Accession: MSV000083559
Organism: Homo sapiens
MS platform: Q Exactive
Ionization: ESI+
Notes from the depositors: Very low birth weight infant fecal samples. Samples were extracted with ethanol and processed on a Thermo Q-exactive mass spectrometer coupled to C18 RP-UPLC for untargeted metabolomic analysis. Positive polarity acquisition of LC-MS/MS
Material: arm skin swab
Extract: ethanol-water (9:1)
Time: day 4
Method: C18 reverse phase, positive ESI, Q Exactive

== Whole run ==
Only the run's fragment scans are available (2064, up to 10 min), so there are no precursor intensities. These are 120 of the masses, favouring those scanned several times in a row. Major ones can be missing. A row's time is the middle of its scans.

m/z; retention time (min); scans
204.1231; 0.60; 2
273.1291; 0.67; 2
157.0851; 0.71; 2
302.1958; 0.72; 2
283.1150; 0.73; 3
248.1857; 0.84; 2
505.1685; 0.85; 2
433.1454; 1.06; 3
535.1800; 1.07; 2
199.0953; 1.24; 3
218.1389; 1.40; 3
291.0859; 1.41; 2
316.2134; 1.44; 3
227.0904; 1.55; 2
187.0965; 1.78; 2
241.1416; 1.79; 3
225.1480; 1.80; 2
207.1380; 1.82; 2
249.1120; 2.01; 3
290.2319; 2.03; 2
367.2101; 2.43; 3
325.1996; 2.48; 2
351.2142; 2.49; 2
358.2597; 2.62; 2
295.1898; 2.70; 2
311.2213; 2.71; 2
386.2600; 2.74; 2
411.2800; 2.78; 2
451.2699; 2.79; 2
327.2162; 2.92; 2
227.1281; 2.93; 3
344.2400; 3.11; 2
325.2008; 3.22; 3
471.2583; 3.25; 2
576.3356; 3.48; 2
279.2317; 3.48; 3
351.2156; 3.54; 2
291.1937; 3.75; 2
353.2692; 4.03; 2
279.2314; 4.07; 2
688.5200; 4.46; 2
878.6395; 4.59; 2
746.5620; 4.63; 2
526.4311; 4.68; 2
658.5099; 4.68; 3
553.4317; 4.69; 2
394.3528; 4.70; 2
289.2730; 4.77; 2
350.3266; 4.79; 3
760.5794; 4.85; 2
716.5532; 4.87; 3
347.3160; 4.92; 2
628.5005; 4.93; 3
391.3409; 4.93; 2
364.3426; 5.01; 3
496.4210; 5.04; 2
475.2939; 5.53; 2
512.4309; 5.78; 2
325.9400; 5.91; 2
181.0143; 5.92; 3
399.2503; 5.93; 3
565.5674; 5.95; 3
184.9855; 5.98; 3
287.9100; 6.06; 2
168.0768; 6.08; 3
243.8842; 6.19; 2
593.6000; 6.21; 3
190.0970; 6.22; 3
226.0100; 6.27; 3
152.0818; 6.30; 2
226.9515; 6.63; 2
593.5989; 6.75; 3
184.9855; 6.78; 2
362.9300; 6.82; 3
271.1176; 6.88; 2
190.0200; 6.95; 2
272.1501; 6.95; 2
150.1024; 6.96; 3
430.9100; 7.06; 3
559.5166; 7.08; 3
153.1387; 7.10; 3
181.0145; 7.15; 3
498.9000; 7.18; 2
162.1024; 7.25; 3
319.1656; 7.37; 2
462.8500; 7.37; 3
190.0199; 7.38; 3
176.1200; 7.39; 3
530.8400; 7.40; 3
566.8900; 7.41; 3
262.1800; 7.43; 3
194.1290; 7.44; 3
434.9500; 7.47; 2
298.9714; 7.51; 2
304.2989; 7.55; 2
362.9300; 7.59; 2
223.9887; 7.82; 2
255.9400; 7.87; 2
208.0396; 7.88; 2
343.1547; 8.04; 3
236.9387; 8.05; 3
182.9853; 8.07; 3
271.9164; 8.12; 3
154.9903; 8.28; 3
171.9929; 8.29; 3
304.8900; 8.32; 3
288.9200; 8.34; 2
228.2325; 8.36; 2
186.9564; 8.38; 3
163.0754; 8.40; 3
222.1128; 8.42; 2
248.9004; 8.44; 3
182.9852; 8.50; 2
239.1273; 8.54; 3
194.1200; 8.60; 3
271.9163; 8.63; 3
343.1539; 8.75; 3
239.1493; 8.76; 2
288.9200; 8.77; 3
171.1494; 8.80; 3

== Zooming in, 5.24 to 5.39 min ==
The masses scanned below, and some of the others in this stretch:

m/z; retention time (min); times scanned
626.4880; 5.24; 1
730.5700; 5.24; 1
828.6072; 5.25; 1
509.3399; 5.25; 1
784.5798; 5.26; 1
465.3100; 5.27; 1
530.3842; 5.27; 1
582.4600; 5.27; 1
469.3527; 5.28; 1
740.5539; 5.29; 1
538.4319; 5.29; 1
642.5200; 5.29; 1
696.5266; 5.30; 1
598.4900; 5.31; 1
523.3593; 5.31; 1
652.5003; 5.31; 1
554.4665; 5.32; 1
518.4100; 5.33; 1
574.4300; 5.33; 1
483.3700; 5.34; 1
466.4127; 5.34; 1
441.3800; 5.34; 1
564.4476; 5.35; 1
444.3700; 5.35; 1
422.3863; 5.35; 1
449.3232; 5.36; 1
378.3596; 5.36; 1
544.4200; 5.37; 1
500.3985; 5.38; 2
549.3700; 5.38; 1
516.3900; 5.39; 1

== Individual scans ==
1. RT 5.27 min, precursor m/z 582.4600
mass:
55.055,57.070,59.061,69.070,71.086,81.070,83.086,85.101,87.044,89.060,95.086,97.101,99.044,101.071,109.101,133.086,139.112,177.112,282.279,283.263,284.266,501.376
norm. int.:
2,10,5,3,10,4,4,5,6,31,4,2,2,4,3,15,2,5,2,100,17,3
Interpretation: [M+NH4]+ of C30H60O9; probably CCCCCCCCCCCCCCCC(=O)OCCOCCOCCOCCOCCOCCOCCO or a near isomer.
Peaks: 57.070 C4H9+; 71.086 C5H11+; 83.086 C6H11+; 85.101 C6H13+; 87.044 C4H7O2+; 89.060 C4H9O2+; 95.086 C7H11+; 133.086 C6H13O3+; 177.112 C8H17O4+; 283.263 C18H35O2+

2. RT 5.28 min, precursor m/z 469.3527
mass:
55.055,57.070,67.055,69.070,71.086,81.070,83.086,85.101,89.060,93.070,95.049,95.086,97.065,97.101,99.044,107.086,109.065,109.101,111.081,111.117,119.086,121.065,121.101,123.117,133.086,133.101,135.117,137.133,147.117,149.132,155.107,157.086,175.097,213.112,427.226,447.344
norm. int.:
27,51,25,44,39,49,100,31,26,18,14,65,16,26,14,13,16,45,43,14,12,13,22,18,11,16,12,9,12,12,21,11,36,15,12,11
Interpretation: Ion formula probably C27H49O6+. A better scan would help confirm this.
Peaks: 55.055 C4H7+; 57.070 C4H9+; 67.055 C5H7+; 69.070 C5H9+; 71.086 C5H11+; 81.070 C6H9+; 83.086 C6H11+; 85.101 C6H13+; 93.070 C7H9+; 95.049 C6H7O+; 95.086 C7H11+; 97.065 C6H9O+; 97.101 C7H13+; 99.044 C5H7O2+; 107.086 C8H11+; 109.065 C7H9O+; 109.101 C8H13+; 111.081 C7H11O+; 111.117 C8H15+; 119.086 C9H11+; 121.065 C8H9O+; 121.101 C9H13+; 123.117 C9H15+; 133.101 C10H13+; 135.117 C10H15+; 137.133 C10H17+; 147.117 C11H15+; 149.132 C11H17+; 155.107 C9H15O2+; 157.086 C8H13O3+; 175.097 C8H15O4+; 213.112 C11H17O4+

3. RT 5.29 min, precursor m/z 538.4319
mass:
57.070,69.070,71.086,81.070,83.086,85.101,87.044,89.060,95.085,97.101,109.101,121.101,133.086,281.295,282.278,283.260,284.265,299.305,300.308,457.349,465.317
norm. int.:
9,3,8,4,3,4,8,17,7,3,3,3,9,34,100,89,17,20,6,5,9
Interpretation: Ion formula probably C28H60NO8+. Much of the strong signal is not assigned to this ion.

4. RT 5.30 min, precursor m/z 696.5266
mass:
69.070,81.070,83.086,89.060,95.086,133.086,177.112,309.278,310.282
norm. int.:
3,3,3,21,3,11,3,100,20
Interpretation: Tentatively CCCCCCCCC=CCCCCCCCC(=O)OCCOCCOCCOCCOCCOCCOCCOCCOCCO or a related isomer (C36H70O11, [M+NH4]+). Class: Fatty Acyls.
Peaks: 89.060 C4H9O2+; 133.086 C6H13O3+; 309.278 C20H37O2+

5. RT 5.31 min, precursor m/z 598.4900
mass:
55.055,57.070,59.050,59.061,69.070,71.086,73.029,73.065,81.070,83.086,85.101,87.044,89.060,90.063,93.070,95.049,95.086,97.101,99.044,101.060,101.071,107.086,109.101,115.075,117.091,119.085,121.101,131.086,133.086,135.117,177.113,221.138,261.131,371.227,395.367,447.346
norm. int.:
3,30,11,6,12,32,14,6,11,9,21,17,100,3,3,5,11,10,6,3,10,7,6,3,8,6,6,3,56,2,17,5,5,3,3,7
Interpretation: Tentatively CCCCCCCCCCCCCCCOCCOCCOCCOCCOCCOCCOCCOCCO or a related isomer (C31H64O9, [M+NH4]+).
Peaks: 57.070 C4H9+; 59.050 C3H7O+; 69.070 C5H9+; 71.086 C5H11+; 73.029 C3H5O2+; 73.065 C4H9O+; 81.070 C6H9+; 83.086 C6H11+; 85.101 C6H13+; 87.044 C4H7O2+; 95.049 C6H7O+; 95.086 C7H11+; 97.101 C7H13+; 99.044 C5H7O2+; 107.086 C8H11+; 109.101 C8H13+; 117.091 C6H13O2+; 119.085 C9H11+; 121.101 C9H13+

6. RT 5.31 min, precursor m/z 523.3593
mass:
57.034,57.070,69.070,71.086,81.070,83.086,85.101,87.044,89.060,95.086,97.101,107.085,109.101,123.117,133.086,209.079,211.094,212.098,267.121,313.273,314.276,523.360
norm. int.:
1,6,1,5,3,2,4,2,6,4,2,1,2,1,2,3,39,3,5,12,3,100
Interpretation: Ion formula probably C28H52NaO7+.
Peaks: 57.070 C4H9+; 71.086 C5H11+; 81.070 C6H9+; 83.086 C6H11+; 85.101 C6H13+; 87.044 C4H7O2+; 95.086 C7H11+; 109.101 C8H13+; 209.079 C9H14NaO4+; 211.094 C9H16NaO4+; 267.121 C12H20NaO5+; 313.273 C19H37O3+; 523.360 C28H52NaO7+ (precursor)

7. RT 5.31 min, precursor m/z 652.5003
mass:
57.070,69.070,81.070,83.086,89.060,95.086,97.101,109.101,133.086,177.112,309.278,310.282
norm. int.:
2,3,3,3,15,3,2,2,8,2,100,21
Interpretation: Tentatively CCCCCCCCC=CCCCCCCCC(=O)OCCOCCOCCOCCOCCOCCOCCOCCO or a related isomer (C34H66O10, [M+NH4]+).
Peaks: 309.278 C20H37O2+

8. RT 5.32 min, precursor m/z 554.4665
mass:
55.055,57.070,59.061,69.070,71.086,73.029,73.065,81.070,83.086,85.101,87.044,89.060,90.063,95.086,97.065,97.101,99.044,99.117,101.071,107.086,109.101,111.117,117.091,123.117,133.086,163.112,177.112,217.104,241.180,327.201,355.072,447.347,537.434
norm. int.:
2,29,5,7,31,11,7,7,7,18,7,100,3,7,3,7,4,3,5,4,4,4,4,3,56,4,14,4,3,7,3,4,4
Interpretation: Tentatively CCCCCCCCCCCCCCCOCCOCCOCCOCCOCCOCCOCCO or a related isomer (C29H60O8, [M+NH4]+).
Peaks: 57.070 C4H9+; 69.070 C5H9+; 71.086 C5H11+; 73.029 C3H5O2+; 73.065 C4H9O+; 81.070 C6H9+; 83.086 C6H11+; 85.101 C6H13+; 87.044 C4H7O2+; 95.086 C7H11+; 97.101 C7H13+; 99.044 C5H7O2+; 107.086 C8H11+; 117.091 C6H13O2+; 327.201 C14H31O8+; 537.434 C29H61O8+

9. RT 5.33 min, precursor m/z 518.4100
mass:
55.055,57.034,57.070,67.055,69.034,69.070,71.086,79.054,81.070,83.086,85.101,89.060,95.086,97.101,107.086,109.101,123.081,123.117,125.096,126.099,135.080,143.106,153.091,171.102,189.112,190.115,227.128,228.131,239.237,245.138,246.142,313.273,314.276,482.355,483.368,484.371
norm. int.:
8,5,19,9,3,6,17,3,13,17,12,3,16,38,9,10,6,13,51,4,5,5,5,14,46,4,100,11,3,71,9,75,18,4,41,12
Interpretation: Ion formula probably C28H56NO7+.
Peaks: 55.055 C4H7+; 57.034 C3H5O+; 57.070 C4H9+; 67.055 C5H7+; 69.070 C5H9+; 71.086 C5H11+; 81.070 C6H9+; 83.086 C6H11+; 85.101 C6H13+; 95.086 C7H11+; 97.101 C7H13+; 107.086 C8H11+; 109.101 C8H13+; 123.081 C8H11O+; 123.117 C9H15+; 125.096 C8H13O+; 135.080 C9H11O+; 143.106 C8H15O2+; 153.091 C9H13O2+; 171.102 C9H15O3+; 189.112 C9H17O4+; 227.128 C12H19O4+; 245.138 C12H21O5+; 313.273 C19H37O3+; 483.368 C28H51O6+

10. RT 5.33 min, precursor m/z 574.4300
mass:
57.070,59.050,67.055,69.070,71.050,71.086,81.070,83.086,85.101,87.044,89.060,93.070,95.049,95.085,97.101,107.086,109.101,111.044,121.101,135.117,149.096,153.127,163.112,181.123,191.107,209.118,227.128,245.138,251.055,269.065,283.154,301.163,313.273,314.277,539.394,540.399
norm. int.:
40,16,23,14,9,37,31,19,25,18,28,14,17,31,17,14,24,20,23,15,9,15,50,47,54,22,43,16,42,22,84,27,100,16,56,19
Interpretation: Ion formula probably C31H60NO8+.
Peaks: 57.070 C4H9+; 59.050 C3H7O+; 67.055 C5H7+; 69.070 C5H9+; 71.050 C4H7O+; 71.086 C5H11+; 81.070 C6H9+; 83.086 C6H11+; 85.101 C6H13+; 87.044 C4H7O2+; 93.070 C7H9+; 95.049 C6H7O+; 95.085 C7H11+; 97.101 C7H13+; 107.086 C8H11+; 109.101 C8H13+; 111.044 C6H7O2+; 121.101 C9H13+; 135.117 C10H15+; 149.096 C10H13O+; 153.127 C10H17O+; 163.112 C11H15O+; 181.123 C11H17O2+; 191.107 C12H15O2+; 209.118 C12H17O3+; 227.128 C12H19O4+; 245.138 C12H21O5+; 283.154 C15H23O5+; 301.163 C15H25O6+; 313.273 C19H37O3+; 539.394 C31H55O7+

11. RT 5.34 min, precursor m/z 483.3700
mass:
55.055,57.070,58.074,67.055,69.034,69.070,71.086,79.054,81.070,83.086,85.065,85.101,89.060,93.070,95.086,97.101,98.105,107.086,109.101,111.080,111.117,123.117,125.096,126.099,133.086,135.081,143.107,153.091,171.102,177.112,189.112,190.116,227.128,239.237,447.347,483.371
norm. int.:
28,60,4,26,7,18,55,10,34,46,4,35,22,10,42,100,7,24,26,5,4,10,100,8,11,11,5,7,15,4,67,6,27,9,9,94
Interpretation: Ion formula probably C28H51O6+. Possibly formed in the source.
Peaks: 55.055 C4H7+; 57.070 C4H9+; 67.055 C5H7+; 69.034 C4H5O+; 69.070 C5H9+; 71.086 C5H11+; 79.054 C6H7+; 81.070 C6H9+; 83.086 C6H11+; 85.101 C6H13+; 93.070 C7H9+; 95.086 C7H11+; 97.101 C7H13+; 107.086 C8H11+; 109.101 C8H13+; 111.080 C7H11O+; 111.117 C8H15+; 123.117 C9H15+; 125.096 C8H13O+; 135.081 C9H11O+; 143.107 C8H15O2+; 153.091 C9H13O2+; 171.102 C9H15O3+; 189.112 C9H17O4+; 227.128 C12H19O4+; 239.237 C16H31O+; 447.347 C28H47O4+; 483.371 C28H51O6+ (precursor)

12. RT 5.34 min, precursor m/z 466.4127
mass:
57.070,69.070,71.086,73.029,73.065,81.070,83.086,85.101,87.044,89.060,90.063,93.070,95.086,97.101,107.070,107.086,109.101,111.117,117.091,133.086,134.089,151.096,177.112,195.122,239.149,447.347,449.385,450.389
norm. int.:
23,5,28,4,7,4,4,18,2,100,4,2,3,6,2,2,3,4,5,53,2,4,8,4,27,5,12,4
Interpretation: Tentatively CCCCCCCCCCCCCCCOCCOCCOCCOCCOCCO or a related isomer (C25H52O6, [M+NH4]+).
Peaks: 57.070 C4H9+; 69.070 C5H9+; 71.086 C5H11+; 73.029 C3H5O2+; 73.065 C4H9O+; 81.070 C6H9+; 83.086 C6H11+; 85.101 C6H13+; 97.101 C7H13+; 117.091 C6H13O2+; 151.096 C6H15O4+; 239.149 C10H23O6+; 449.385 C25H53O6+

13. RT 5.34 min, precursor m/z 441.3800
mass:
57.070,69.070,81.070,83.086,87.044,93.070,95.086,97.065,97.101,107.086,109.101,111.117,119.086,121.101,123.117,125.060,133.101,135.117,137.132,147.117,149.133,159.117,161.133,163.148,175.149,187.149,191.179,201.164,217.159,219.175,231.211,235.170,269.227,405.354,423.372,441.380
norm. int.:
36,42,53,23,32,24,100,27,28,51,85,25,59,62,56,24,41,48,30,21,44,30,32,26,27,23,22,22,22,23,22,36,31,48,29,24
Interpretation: Tentative formulas, best first: C24H49N4O3+, score 0.84. Top candidate: [M+H]+ of C24H48N4O3. Assuming C24H49N4O3+: fragment formulas: 423.372 C24H47N4O2+, 235.170 C15H23O2+, 231.211 C17H27+, 219.175 C15H23O+, 217.159 C15H21O+, 201.164 C15H21+, 191.179 C14H23+, 187.149 C14H19+, 175.149 C13H19+, 163.148 C12H19+, 161.133 C12H17+, 159.117 C12H15+, 149.133 C11H17+, 147.117 C11H15+, 137.132 C10H17+, 135.117 C10H15+, 133.101 C10H13+, 125.060 C7H9O2+, 123.117 C9H15+, 121.101 C9H13+, 119.086 C9H11+, 111.117 C8H15+, 109.101 C8H13+, 107.086 C8H11+, 97.101 C7H13+, 97.065 C6H9O+, 95.086 C7H11+, 93.070 C7H9+, 87.044 C4H7O2+, 83.086 C6H11+, 81.070 C6H9+, 69.070 C5H9+, 57.070 C4H9+.

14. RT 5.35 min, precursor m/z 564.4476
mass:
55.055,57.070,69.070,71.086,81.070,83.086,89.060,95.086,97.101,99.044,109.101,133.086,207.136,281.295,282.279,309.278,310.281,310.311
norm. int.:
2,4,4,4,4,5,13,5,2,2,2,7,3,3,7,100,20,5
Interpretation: Tentatively CCCCCCCCC=CCCCCCCCC(=O)OCCOCCOCCOCCOCCOCCO or a related isomer (C30H58O8, [M+NH4]+).
Peaks: 69.070 C5H9+; 81.070 C6H9+; 83.086 C6H11+; 95.086 C7H11+; 282.279 C18H36NO+; 309.278 C20H37O2+; 310.311 C20H40NO+

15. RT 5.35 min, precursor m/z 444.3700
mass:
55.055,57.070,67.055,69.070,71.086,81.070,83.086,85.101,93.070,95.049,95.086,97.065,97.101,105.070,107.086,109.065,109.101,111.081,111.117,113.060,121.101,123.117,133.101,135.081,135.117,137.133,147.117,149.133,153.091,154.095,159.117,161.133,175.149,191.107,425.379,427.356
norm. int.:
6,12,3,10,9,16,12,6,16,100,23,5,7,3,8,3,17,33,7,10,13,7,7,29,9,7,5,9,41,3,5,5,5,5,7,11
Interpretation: Ion formula probably C25H50NO5+.
Peaks: 55.055 C4H7+; 57.070 C4H9+; 69.070 C5H9+; 71.086 C5H11+; 81.070 C6H9+; 83.086 C6H11+; 85.101 C6H13+; 93.070 C7H9+; 95.049 C6H7O+; 95.086 C7H11+; 97.065 C6H9O+; 97.101 C7H13+; 107.086 C8H11+; 109.101 C8H13+; 111.081 C7H11O+; 111.117 C8H15+; 113.060 C6H9O2+; 121.101 C9H13+; 123.117 C9H15+; 133.101 C10H13+; 135.081 C9H11O+; 135.117 C10H15+; 137.133 C10H17+; 147.117 C11H15+; 149.133 C11H17+; 153.091 C9H13O2+; 159.117 C12H15+; 161.133 C12H17+; 175.149 C13H19+; 191.107 C12H15O2+

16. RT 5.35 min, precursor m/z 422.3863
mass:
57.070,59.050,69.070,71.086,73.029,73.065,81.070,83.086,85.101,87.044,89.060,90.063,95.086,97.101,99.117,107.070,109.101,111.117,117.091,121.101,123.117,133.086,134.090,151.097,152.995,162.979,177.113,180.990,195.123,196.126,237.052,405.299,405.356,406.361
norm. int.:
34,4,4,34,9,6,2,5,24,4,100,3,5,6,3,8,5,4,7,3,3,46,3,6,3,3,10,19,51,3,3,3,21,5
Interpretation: C23H52NO5+; most likely C23H48O5 as [M+NH4]+. No structure assigned. A better scan would help confirm this.
Peaks: 57.070 C4H9+; 59.050 C3H7O+; 69.070 C5H9+; 71.086 C5H11+; 73.029 C3H5O2+; 73.065 C4H9O+; 83.086 C6H11+; 85.101 C6H13+; 95.086 C7H11+; 97.101 C7H13+; 107.070 C4H11O3+; 109.101 C8H13+; 117.091 C6H13O2+; 151.097 C6H15O4+; 195.123 C8H19O5+; 405.356 C23H49O5+
Possible structures for C23H48O5 [M+NH4]+ (probability): 0.43 2-[2-[2-(2-pentadecoxyethoxy)ethoxy]ethoxy]ethanol, CCCCCCCCCCCCCCCOCCOCCOCCOCCO; 0.57 something else

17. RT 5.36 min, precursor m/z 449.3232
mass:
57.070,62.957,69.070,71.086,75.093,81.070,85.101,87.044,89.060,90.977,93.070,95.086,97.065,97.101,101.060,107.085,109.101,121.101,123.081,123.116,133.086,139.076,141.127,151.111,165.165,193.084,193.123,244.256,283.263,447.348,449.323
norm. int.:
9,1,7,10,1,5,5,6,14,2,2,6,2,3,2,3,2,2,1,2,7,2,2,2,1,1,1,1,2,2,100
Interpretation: Comes out with scan 16, and the two masses fit one molecule, C23H48O5, as [M+NH4]+ there and [M+2Na-H]+ here. Without that clue: Ion formula probably C25H46NaO5+.
Peaks: 57.070 C4H9+; 69.070 C5H9+; 71.086 C5H11+; 81.070 C6H9+; 85.101 C6H13+; 87.044 C4H7O2+; 93.070 C7H9+; 95.086 C7H11+; 97.065 C6H9O+; 97.101 C7H13+; 101.060 C5H9O2+; 107.085 C8H11+; 109.101 C8H13+; 121.101 C9H13+; 123.081 C8H11O+; 123.116 C9H15+; 139.076 C8H11O2+; 141.127 C9H17O+; 151.111 C10H15O+; 165.165 C12H21+; 193.084 C9H14NaO3+; 193.123 C12H17O2+; 283.263 C18H35O2+; 449.323 C25H46NaO5+ (precursor)

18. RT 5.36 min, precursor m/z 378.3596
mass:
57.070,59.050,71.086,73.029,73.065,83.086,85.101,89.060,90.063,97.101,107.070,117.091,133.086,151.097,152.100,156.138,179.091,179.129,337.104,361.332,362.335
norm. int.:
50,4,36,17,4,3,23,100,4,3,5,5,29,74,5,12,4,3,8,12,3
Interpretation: Tentatively 2-[2-(2-pentadecoxyethoxy)ethoxy]ethanol, CCCCCCCCCCCCCCCOCCOCCOCCO or a related isomer (C21H44O4, [M+NH4]+).
Peaks: 57.070 C4H9+; 71.086 C5H11+; 73.029 C3H5O2+; 85.101 C6H13+; 107.070 C4H11O3+; 117.091 C6H13O2+; 151.097 C6H15O4+; 156.138 C9H18NO+; 361.332 C21H45O4+

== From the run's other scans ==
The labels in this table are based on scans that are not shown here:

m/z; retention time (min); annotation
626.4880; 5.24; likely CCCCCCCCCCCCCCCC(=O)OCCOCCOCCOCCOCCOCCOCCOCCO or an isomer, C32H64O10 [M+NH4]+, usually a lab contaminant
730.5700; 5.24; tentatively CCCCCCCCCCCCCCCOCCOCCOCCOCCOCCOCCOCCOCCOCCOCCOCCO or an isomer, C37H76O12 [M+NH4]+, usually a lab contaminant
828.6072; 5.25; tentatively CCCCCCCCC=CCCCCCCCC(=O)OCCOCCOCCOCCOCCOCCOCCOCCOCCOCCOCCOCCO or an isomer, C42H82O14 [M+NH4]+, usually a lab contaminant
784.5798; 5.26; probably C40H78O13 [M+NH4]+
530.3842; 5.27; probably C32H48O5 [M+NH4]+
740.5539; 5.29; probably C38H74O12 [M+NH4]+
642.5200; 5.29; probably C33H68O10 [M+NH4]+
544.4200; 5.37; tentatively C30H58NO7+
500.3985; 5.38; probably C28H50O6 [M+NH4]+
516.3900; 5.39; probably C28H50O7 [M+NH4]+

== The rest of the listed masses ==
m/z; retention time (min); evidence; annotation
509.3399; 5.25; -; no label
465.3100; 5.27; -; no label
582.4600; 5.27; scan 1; likely CCCCCCCCCCCCCCCC(=O)OCCOCCOCCOCCOCCOCCOCCO or an isomer, C30H60O9 [M+NH4]+, usually a lab contaminant
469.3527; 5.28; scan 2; tentatively C27H49O6+
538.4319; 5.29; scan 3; tentatively C28H60NO8+ (the spectrum may be mixed)
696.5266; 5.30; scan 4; tentatively CCCCCCCCC=CCCCCCCCC(=O)OCCOCCOCCOCCOCCOCCOCCOCCOCCO or an isomer, C36H70O11 [M+NH4]+, usually a lab contaminant
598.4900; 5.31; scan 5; tentatively CCCCCCCCCCCCCCCOCCOCCOCCOCCOCCOCCOCCOCCO or an isomer, C31H64O9 [M+NH4]+, usually a lab contaminant
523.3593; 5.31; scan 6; tentatively C28H52NaO7+
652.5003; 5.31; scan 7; tentatively CCCCCCCCC=CCCCCCCCC(=O)OCCOCCOCCOCCOCCOCCOCCOCCO or an isomer, C34H66O10 [M+NH4]+, usually a lab contaminant
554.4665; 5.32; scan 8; tentatively CCCCCCCCCCCCCCCOCCOCCOCCOCCOCCOCCOCCO or an isomer, C29H60O8 [M+NH4]+, usually a lab contaminant
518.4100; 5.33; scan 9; tentatively C28H56NO7+
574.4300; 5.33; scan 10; tentatively C31H60NO8+
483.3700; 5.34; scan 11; tentatively C28H51O6+
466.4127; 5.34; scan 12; tentatively CCCCCCCCCCCCCCCOCCOCCOCCOCCOCCO or an isomer, C25H52O6 [M+NH4]+, usually a lab contaminant
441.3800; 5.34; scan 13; no label
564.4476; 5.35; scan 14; tentatively CCCCCCCCC=CCCCCCCCC(=O)OCCOCCOCCOCCOCCOCCO or an isomer, C30H58O8 [M+NH4]+, usually a lab contaminant
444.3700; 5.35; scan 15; tentatively C25H50NO5+
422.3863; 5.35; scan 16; probably C23H48O5 [M+NH4]+
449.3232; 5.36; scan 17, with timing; tentatively C25H46NaO5+, though it may just be [M+2Na-H]+ of the molecule that gives 422.3863 (C23H48O5)
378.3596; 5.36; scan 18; tentatively 2-[2-(2-pentadecoxyethoxy)ethoxy]ethanol or an isomer, C21H44O4 [M+NH4]+, usually a lab contaminant
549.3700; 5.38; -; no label